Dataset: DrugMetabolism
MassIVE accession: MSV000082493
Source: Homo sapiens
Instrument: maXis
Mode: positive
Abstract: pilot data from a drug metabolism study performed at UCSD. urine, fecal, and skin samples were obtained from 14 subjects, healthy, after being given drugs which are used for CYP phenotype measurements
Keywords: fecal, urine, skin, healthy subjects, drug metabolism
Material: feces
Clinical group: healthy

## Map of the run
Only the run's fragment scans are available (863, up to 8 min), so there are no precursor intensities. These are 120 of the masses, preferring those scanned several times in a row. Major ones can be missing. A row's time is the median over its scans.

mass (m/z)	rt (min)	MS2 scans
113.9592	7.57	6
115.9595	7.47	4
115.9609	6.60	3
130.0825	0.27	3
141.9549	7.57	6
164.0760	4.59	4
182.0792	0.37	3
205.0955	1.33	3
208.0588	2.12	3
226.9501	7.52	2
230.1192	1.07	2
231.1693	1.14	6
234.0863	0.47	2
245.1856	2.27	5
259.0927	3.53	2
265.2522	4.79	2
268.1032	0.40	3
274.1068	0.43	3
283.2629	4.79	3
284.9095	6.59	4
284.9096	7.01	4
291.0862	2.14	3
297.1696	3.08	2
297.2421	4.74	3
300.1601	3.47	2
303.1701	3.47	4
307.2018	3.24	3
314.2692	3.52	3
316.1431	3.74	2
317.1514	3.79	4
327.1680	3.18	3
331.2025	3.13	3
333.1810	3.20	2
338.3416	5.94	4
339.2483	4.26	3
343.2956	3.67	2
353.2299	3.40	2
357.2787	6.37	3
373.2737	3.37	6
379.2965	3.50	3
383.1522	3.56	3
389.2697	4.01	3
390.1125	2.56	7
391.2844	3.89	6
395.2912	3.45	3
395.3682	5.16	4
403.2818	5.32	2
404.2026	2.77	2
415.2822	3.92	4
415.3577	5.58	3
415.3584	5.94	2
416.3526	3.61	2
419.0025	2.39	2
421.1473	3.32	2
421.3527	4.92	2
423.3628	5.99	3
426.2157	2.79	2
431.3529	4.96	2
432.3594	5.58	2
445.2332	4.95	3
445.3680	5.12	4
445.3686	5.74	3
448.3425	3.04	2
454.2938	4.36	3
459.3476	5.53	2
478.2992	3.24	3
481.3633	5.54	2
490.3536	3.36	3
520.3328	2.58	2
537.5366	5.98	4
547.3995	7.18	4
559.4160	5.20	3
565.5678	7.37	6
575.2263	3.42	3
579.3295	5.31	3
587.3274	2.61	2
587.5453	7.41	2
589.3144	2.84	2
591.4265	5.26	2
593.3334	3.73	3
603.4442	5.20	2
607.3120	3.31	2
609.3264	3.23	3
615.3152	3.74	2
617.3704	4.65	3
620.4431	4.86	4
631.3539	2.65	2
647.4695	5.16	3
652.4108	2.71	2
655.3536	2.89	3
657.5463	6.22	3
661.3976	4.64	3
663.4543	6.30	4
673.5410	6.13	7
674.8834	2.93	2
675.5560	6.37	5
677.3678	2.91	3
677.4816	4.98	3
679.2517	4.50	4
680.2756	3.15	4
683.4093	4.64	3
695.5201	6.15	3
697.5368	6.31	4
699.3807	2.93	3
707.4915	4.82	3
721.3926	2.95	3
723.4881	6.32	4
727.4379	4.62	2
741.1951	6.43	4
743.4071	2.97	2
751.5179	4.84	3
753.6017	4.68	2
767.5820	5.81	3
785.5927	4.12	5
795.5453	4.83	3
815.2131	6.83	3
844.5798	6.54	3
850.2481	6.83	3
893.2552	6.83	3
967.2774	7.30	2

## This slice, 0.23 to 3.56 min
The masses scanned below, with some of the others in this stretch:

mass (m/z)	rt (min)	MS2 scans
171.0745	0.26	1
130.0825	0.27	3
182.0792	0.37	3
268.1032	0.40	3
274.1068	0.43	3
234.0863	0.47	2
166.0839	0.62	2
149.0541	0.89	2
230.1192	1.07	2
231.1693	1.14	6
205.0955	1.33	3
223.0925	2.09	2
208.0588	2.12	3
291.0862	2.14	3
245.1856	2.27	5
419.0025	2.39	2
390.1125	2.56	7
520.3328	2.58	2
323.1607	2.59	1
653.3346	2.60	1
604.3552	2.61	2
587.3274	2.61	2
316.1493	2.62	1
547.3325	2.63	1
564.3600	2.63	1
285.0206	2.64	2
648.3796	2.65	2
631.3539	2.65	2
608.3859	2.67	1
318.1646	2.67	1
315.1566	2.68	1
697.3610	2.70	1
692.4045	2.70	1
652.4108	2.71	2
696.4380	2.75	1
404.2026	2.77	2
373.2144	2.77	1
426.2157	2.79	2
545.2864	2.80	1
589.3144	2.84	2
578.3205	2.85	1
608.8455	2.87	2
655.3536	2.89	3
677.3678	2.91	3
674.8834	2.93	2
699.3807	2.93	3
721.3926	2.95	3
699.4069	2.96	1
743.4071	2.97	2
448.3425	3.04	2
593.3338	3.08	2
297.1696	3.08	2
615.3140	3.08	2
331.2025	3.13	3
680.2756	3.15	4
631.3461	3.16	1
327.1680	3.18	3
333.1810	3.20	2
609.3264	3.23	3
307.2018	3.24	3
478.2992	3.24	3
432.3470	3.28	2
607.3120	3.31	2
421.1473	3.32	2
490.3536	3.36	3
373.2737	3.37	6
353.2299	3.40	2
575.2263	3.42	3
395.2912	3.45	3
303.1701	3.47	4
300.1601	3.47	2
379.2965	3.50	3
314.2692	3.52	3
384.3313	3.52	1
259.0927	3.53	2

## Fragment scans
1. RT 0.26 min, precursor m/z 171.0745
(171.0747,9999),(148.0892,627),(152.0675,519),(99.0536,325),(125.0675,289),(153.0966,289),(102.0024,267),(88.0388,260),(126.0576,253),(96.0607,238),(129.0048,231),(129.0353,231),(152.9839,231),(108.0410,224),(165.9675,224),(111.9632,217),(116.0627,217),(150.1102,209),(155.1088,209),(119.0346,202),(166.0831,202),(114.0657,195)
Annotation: Precursor loses CH2O2 to 125.0675. Low-mass fragments fit 88.0388 C3H6NO2+. No confident formula. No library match.

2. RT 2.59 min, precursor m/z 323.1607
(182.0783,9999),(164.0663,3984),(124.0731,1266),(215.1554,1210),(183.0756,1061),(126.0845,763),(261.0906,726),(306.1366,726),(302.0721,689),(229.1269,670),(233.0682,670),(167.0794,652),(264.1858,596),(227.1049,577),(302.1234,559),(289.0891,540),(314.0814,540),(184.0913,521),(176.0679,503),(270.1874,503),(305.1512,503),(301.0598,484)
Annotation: Tentative composition C16H23N2O5+. The call may need more than this one scan. Some main peaks are unassigned, so the spectrum may be mixed.

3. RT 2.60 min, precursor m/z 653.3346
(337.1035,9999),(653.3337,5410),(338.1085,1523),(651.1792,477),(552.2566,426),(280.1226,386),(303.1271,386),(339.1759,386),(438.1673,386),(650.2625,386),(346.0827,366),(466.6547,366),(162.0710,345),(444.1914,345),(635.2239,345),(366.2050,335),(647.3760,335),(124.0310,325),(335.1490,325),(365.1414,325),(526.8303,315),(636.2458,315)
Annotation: C28H54NaO15+; most likely C28H54O15 as [M+Na]+. No structure assigned. This ion alone may not settle the call.

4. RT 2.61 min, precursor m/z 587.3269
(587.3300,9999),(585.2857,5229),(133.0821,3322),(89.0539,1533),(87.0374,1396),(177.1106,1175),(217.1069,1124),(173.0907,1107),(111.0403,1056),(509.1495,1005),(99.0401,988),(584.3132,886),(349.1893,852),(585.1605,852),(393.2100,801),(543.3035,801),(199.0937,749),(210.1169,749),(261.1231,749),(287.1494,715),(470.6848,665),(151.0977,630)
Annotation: Tentative composition C26H51O14+. A better scan would help confirm this. Some main peaks are unassigned, so the spectrum may be mixed.

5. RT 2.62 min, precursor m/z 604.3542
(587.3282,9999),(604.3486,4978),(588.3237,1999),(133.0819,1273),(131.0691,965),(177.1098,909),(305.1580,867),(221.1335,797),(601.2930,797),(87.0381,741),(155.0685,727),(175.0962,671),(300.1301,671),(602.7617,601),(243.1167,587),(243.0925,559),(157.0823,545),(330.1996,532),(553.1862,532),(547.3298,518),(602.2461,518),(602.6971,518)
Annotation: C26H54NO14+; most likely C26H50O14 as [M+NH4]+. No structure assigned. A better scan would help confirm this.
Ranked candidates for C26H50O14 [M+NH4]+: 0.08 OCCOCCOCCOCCOCCOC1COC2C(OCCOCCOCCOCCOCCO)COC12 (in silico) | 0.03 O=C(CCCCC(=O)OCCOCCOCCOCCOCCO)OCCOCCOCCOCCOCCO (in silico) | 0.89 not listed
Peaks: 131.0691 C6H11O3+ | 155.0685 C8H11O3+ | 175.0962 C8H15O4+ | 177.1098 C8H17O4+ | 221.1335 C17H17+ | 243.1167 C19H15+ | 300.1301 C10H22NO9+ | 305.1580 C14H25O7+ | 547.3298 C24H51O13+ | 587.3282 C26H51O14+ | 588.3237 C25H50NO14+ | 604.3486 C26H54NO14+ precursor

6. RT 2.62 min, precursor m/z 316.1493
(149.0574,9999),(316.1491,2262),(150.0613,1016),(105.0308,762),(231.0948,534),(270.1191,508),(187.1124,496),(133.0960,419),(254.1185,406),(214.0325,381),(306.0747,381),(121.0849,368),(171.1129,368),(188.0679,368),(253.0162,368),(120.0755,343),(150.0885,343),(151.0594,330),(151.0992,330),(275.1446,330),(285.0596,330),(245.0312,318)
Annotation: Formula candidates: C13H22N3O6+, score 0.10. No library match.

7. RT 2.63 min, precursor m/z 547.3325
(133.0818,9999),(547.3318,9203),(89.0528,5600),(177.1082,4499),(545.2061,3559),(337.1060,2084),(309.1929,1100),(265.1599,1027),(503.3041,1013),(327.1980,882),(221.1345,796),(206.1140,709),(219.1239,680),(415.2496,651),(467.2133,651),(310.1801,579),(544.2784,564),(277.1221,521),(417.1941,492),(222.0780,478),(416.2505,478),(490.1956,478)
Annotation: Tentative composition C24H51O13+. A better scan would help confirm this. Some main peaks are unassigned, so the spectrum may be mixed.

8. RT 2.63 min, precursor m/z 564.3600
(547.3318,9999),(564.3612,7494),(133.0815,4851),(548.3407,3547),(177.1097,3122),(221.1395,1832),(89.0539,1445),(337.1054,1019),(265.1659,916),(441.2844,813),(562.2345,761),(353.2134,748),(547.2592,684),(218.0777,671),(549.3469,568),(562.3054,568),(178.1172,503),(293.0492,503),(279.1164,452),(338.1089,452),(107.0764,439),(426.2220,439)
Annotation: [M+NH4]+ of C24H50O13, probably dodecaethylene glycol, OCCOCCOCCOCCOCCOCCOCCOCCOCCOCCOCCOCCO. Class: Organooxygen compounds. A better scan would help confirm this.
Ranked candidates for C24H50O13 [M+NH4]+: 0.72 dodecaethylene glycol, OCCOCCOCCOCCOCCOCCOCCOCCOCCOCCOCCOCCO | 0.28 not listed
Peaks: 177.1097 C8H17O4+ | 547.3318 C24H51O13+ | 564.3612 C24H54NO13+ precursor

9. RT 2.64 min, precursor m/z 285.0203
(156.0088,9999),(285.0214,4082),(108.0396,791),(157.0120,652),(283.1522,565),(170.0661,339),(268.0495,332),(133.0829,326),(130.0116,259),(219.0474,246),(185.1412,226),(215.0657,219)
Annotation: [M+H]+ of C10H9ClN4O2S; best candidate, uncertain: Sulfachloropyridazine, Nc1ccc(S(=O)(=O)Nc2ccc(Cl)nn2)cc1.
Ranked candidates for C10H9ClN4O2S [M+H]+: 0.61 Sulfachloropyridazine, Nc1ccc(S(=O)(=O)Nc2ccc(Cl)nn2)cc1 | 0.39 not listed

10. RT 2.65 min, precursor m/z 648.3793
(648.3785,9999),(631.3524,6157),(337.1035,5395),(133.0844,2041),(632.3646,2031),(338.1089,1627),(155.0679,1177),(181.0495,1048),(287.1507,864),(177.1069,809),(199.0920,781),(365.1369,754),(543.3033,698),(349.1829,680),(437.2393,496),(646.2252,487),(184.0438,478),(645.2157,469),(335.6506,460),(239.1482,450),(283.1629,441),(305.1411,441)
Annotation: Comes out with scan 3, and the two masses fit one molecule, C28H54O15, as [M+Na]+ there and [M+NH4]+ here. So this ion is probably C28H58NO15+.
Peaks: 133.0844 C6H13O3+ | 155.0679 C8H11O3+ | 181.0495 C9H9O4+ | 184.0438 C4H10NO7+ | 239.1482 C10H23O6+ | 337.1035 C20H17O5+ | 349.1829 C16H29O8+ | 543.3033 C24H47O13+ | 631.3524 C28H55O15+ | 648.3785 C28H58NO15+ precursor

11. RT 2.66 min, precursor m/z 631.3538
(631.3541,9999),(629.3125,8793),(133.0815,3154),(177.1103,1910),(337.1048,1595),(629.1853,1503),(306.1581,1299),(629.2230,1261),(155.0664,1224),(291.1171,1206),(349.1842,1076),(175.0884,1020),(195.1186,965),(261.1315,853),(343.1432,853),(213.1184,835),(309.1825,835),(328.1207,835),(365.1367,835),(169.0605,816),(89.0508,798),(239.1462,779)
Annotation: Comes out with scan 3, and the two masses fit one molecule, C28H54O15, as [M+Na]+ there and [M+H]+ here. That would make the ion C28H55O15+.

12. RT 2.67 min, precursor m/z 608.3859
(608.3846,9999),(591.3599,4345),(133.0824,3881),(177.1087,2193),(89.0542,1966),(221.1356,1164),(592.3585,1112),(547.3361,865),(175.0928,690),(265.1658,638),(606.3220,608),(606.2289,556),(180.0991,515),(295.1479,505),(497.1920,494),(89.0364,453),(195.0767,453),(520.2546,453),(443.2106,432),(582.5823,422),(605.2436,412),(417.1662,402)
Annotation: [M+NH4]+ of C26H54O14: HO-PEG13-OH, OCCOCCOCCOCCOCCOCCOCCOCCOCCOCCOCCOCCOCCO.

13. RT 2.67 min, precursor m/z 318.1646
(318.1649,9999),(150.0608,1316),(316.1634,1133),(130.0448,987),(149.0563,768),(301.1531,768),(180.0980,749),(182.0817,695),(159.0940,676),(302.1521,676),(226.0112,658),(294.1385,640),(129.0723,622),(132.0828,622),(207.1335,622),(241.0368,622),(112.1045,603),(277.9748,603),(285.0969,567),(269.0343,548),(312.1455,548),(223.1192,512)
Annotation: Tentative composition C13H24N3O6+. The call may need more than this one scan.

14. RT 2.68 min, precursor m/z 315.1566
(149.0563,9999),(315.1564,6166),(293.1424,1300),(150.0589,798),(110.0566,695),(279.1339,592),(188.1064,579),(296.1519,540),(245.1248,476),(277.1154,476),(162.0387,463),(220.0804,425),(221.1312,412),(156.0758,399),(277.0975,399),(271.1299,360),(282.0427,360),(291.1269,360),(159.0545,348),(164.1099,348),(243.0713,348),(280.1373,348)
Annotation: The ion is C19H23O4+. A better scan would help confirm this. Some main peaks are unassigned, so the spectrum may be mixed.

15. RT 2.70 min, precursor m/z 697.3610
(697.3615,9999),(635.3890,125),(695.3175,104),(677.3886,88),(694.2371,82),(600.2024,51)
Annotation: The ion is C30H58NaO16+. This ion alone may not settle the call.

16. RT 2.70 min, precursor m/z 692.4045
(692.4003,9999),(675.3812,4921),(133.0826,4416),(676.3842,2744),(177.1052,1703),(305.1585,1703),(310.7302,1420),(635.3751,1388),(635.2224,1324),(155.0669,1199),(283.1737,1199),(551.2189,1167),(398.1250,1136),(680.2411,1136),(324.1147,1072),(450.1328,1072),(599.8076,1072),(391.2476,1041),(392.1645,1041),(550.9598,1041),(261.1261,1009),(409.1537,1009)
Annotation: The ion is C30H62NO16+. A better scan would help confirm this.

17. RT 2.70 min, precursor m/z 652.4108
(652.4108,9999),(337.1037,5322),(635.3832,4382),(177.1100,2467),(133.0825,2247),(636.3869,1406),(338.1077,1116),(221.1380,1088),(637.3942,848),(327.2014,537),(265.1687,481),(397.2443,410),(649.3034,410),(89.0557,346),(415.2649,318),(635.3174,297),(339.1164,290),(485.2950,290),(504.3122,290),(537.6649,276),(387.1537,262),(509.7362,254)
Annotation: The ion is C28H62NO15+.

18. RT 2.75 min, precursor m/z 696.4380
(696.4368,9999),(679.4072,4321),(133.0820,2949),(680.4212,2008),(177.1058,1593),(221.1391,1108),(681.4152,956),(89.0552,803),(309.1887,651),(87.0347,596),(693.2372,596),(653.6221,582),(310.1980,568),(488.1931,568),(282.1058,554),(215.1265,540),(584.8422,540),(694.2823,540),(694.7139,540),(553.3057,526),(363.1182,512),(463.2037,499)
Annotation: Tentatively HO-PEG15-OH, OCCOCCOCCOCCOCCOCCOCCOCCOCCOCCOCCOCCOCCOCCOCCO or a related isomer (C30H62O16, [M+NH4]+).

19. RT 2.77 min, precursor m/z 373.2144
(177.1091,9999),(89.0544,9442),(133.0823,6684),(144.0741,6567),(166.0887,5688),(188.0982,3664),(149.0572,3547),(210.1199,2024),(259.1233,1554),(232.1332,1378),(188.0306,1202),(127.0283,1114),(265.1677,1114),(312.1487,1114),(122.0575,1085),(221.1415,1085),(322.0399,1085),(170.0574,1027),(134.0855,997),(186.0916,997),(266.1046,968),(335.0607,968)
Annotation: Probably not a sample metabolite as such: magnesium adduct ion, MgC11H33N4O8+.

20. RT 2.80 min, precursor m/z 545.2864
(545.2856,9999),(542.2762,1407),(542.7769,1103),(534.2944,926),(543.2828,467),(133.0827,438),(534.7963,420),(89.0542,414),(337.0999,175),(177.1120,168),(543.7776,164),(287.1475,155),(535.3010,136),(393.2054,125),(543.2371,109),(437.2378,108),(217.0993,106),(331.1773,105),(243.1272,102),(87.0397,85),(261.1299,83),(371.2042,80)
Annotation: Tentative composition C27H43O11+. The selected precursor is its M+2 isotope peak.

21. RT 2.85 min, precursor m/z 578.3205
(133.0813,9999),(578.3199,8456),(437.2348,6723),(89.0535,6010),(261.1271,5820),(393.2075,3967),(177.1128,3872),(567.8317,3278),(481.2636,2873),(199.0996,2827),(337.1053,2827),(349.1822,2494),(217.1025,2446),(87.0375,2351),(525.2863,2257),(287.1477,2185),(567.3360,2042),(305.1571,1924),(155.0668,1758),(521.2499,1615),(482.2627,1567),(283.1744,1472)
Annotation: Tentative composition C28H44N5O8+. This ion alone may not settle the call.
Peaks: 155.0668 C3H11N2O5+ | 217.1025 C17H13+ | 261.1271 C19H17O+ | 481.2636 C23H37N4O7+ | 525.2863 C25H41N4O8+ | 578.3199 C28H44N5O8+ precursor

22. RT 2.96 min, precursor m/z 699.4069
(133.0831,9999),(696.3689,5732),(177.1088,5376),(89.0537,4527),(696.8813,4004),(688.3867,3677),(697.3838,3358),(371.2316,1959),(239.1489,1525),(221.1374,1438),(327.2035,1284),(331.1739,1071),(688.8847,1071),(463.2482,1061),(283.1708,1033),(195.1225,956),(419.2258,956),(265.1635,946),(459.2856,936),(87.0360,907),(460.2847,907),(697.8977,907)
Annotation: No confident formula. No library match.

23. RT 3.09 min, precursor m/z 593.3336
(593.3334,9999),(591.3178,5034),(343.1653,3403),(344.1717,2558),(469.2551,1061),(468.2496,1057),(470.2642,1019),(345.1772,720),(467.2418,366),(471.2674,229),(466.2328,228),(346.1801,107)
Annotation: C33H45N4O6+; most likely C33H44N4O6 as [M+H]+. No structure assigned. Class: Tetrapyrroles and derivatives.
Ranked candidates for C33H44N4O6 [M+H]+: 0.12 CCC1=C(C)C(=O)NC1CC1=NC(=Cc2[nH]c(CC3NC(=O)C(CC)C3C)c(C)c2CCC(=O)O)C(CCC(=O)O)=C1C (in silico) | 0.04 CCC=C(C)C(Cc1[nH]c(C=C2N=C(CC3NC(=O)C(C)=C3CC)C(C)=C2CCC(=O)O)c(CCC(=O)O)c1C)NC=O | 0.84 not listed
Peaks: 467.2418 C28H35O6+ | 469.2551 C28H37O6+ | 593.3334 C33H45N4O6+ precursor

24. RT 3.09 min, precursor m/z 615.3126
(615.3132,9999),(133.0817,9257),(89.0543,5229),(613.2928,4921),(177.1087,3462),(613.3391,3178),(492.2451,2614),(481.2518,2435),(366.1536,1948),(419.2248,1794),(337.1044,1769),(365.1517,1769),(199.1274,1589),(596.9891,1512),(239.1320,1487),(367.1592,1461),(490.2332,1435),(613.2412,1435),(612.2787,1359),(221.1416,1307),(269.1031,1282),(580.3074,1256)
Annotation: Elutes with scan 23, and together they fit one molecule, C33H44N4O6, as [M+H]+ there and [M+Na]+ here. So this ion is probably C33H44N4NaO6+.
Peaks: 177.1087 C7H14N4Na+ | 239.1320 C7H19N4O5+ | 615.3132 C33H44N4NaO6+ precursor

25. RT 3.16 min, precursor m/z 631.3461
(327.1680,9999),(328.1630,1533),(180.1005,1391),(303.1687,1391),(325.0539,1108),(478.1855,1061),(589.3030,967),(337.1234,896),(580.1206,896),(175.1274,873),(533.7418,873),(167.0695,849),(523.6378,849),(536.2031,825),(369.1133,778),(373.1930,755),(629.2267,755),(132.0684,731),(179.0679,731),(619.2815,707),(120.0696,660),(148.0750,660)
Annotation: Tentative composition C34H48N4NaO6+. This ion alone may not settle the call.
Peaks: 148.0750 C9H10NO+ | 167.0695 C9H11O3+ | 369.1133 C16H18N4NaO5+ | 589.3030 C31H42N4NaO6+

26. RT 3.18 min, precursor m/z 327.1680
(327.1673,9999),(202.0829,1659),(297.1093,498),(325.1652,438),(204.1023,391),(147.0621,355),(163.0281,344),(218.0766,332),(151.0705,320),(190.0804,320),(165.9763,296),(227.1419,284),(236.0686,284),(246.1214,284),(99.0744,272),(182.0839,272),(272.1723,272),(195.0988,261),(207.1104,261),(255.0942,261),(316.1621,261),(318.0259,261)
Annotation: Tentative composition C17H24N2NaO3+. This ion alone may not settle the call.

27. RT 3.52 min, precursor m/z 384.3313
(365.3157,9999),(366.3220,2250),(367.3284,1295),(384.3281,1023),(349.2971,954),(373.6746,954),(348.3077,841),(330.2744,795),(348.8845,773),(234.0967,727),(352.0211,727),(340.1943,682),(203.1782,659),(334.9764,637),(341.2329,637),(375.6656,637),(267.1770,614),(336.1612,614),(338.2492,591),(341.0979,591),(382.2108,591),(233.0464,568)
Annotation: No confident formula. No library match.

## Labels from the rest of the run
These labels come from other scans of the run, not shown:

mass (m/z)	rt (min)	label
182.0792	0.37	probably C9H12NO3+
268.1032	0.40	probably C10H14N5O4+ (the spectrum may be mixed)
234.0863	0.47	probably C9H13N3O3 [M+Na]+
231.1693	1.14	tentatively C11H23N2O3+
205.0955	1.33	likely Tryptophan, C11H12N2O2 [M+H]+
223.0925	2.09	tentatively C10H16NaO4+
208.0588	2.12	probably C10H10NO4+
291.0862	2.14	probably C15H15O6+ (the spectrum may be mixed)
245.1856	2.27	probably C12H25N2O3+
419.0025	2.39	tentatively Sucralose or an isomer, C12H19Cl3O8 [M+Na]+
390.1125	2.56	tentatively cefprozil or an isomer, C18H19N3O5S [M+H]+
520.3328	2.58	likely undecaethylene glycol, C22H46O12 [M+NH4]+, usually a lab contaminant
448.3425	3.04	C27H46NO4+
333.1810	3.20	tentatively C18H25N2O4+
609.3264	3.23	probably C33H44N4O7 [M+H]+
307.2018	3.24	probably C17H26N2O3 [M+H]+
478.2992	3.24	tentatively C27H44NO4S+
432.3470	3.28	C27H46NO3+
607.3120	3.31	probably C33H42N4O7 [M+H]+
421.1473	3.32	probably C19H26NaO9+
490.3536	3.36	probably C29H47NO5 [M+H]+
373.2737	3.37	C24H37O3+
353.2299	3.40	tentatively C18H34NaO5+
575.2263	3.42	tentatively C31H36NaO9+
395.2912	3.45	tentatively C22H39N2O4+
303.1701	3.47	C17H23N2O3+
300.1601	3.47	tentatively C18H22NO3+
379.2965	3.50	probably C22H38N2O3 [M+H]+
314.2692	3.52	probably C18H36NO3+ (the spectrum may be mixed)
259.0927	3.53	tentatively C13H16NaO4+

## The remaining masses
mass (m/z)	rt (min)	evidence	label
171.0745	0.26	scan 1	unlabelled
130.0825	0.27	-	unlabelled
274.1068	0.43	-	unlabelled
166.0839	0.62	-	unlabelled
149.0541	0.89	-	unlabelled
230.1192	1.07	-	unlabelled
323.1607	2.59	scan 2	tentatively C16H23N2O5+ (the spectrum may be mixed)
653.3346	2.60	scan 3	probably C28H54O15 [M+Na]+, in a PEG-type series, so probably a contaminant
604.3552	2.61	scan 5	probably C26H50O14 [M+NH4]+, in a PEG-type series, so probably a contaminant
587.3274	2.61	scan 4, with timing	probably [M+H]+ of the molecule that gives 604.3552 (C26H50O14), in a PEG-type series, so probably a contaminant
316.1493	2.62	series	likely an ethoxylated polymer, one of a series with steps of C2H4O
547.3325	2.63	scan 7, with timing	probably [M+H]+ of the molecule that gives 564.3600 (likely dodecaethylene glycol), usually a lab contaminant
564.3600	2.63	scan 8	likely dodecaethylene glycol, C24H50O13 [M+NH4]+, usually a lab contaminant
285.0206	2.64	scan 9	tentatively Sulfachloropyridazine, C10H9ClN4O2S [M+H]+, often an added standard
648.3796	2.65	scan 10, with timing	probably [M+NH4]+ of the molecule that gives 653.3346 (C28H54O15), in a PEG-type series, so probably a contaminant
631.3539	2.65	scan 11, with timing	probably [M+H]+ of the molecule that gives 653.3346 (C28H54O15), in a PEG-type series, so probably a contaminant
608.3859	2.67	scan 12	likely HO-PEG13-OH, C26H54O14 [M+NH4]+, usually a lab contaminant
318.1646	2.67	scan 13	tentatively C13H24N3O6+
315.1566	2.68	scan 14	probably C19H23O4+ (the spectrum may be mixed)
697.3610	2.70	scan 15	probably C30H58NaO16+, in a PEG-type series, so probably a contaminant
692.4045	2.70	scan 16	probably C30H62NO16+, in a PEG-type series, so probably a contaminant
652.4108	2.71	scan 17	probably C28H62NO15+, in a PEG-type series, so probably a contaminant
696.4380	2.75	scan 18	tentatively HO-PEG15-OH or an isomer, C30H62O16 [M+NH4]+, usually a lab contaminant
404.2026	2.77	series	likely an ethoxylated polymer, one of a series with steps of C2H4O
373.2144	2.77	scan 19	probably a magnesium adduct ion
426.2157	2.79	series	likely an ethoxylated polymer, one of a series with steps of C2H4O
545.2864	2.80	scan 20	perhaps an isotope peak of C27H43O11+, in a PEG-type series, so probably a contaminant
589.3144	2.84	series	likely an ethoxylated polymer, one of a series with steps of C2H4O
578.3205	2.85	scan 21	tentatively C28H44N5O8+
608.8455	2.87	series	likely an ethoxylated polymer, one of a series with steps of C2H4O
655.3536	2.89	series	likely an ethoxylated polymer, one of a series with steps of C2H4O
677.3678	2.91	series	likely an ethoxylated polymer, one of a series with steps of C2H4O
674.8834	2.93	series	likely an ethoxylated polymer, one of a series with steps of C2H4O
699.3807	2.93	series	likely an ethoxylated polymer, one of a series with steps of C2H4O
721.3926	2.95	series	likely an ethoxylated polymer, one of a series with steps of C2H4O
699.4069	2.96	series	likely an ethoxylated polymer, one of a series with steps of C2H4O
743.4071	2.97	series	likely an ethoxylated polymer, one of a series with steps of C2H4O
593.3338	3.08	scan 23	probably C33H44N4O6 [M+H]+
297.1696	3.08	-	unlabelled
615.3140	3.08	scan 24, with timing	probably [M+Na]+ of the molecule that gives 593.3338 (C33H44N4O6)
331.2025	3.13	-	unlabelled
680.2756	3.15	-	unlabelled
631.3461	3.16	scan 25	tentatively C34H48N4NaO6+
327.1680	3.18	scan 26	tentatively C17H24N2NaO3+
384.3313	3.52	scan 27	unlabelled

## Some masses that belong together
- At 2.60 min, 3 masses probably come from one molecule, C28H54O15, in a PEG-type series, so probably a contaminant: 653.3346 [M+Na]+, 631.3539 [M+H]+ and 648.3796 [M+NH4]+.
- At 2.61 min, 2 masses probably come from one molecule, C26H50O14, in a PEG-type series, so probably a contaminant: 604.3552 [M+NH4]+ and 587.3274 [M+H]+.
- At 2.63 min, 2 masses probably come from one molecule, likely dodecaethylene glycol (C24H50O13), usually a lab contaminant: 564.3600 [M+NH4]+ and 547.3325 [M+H]+.
- At 3.08 min, 2 masses probably come from one molecule, C33H44N4O6: 593.3338 [M+H]+ and 615.3140 [M+Na]+.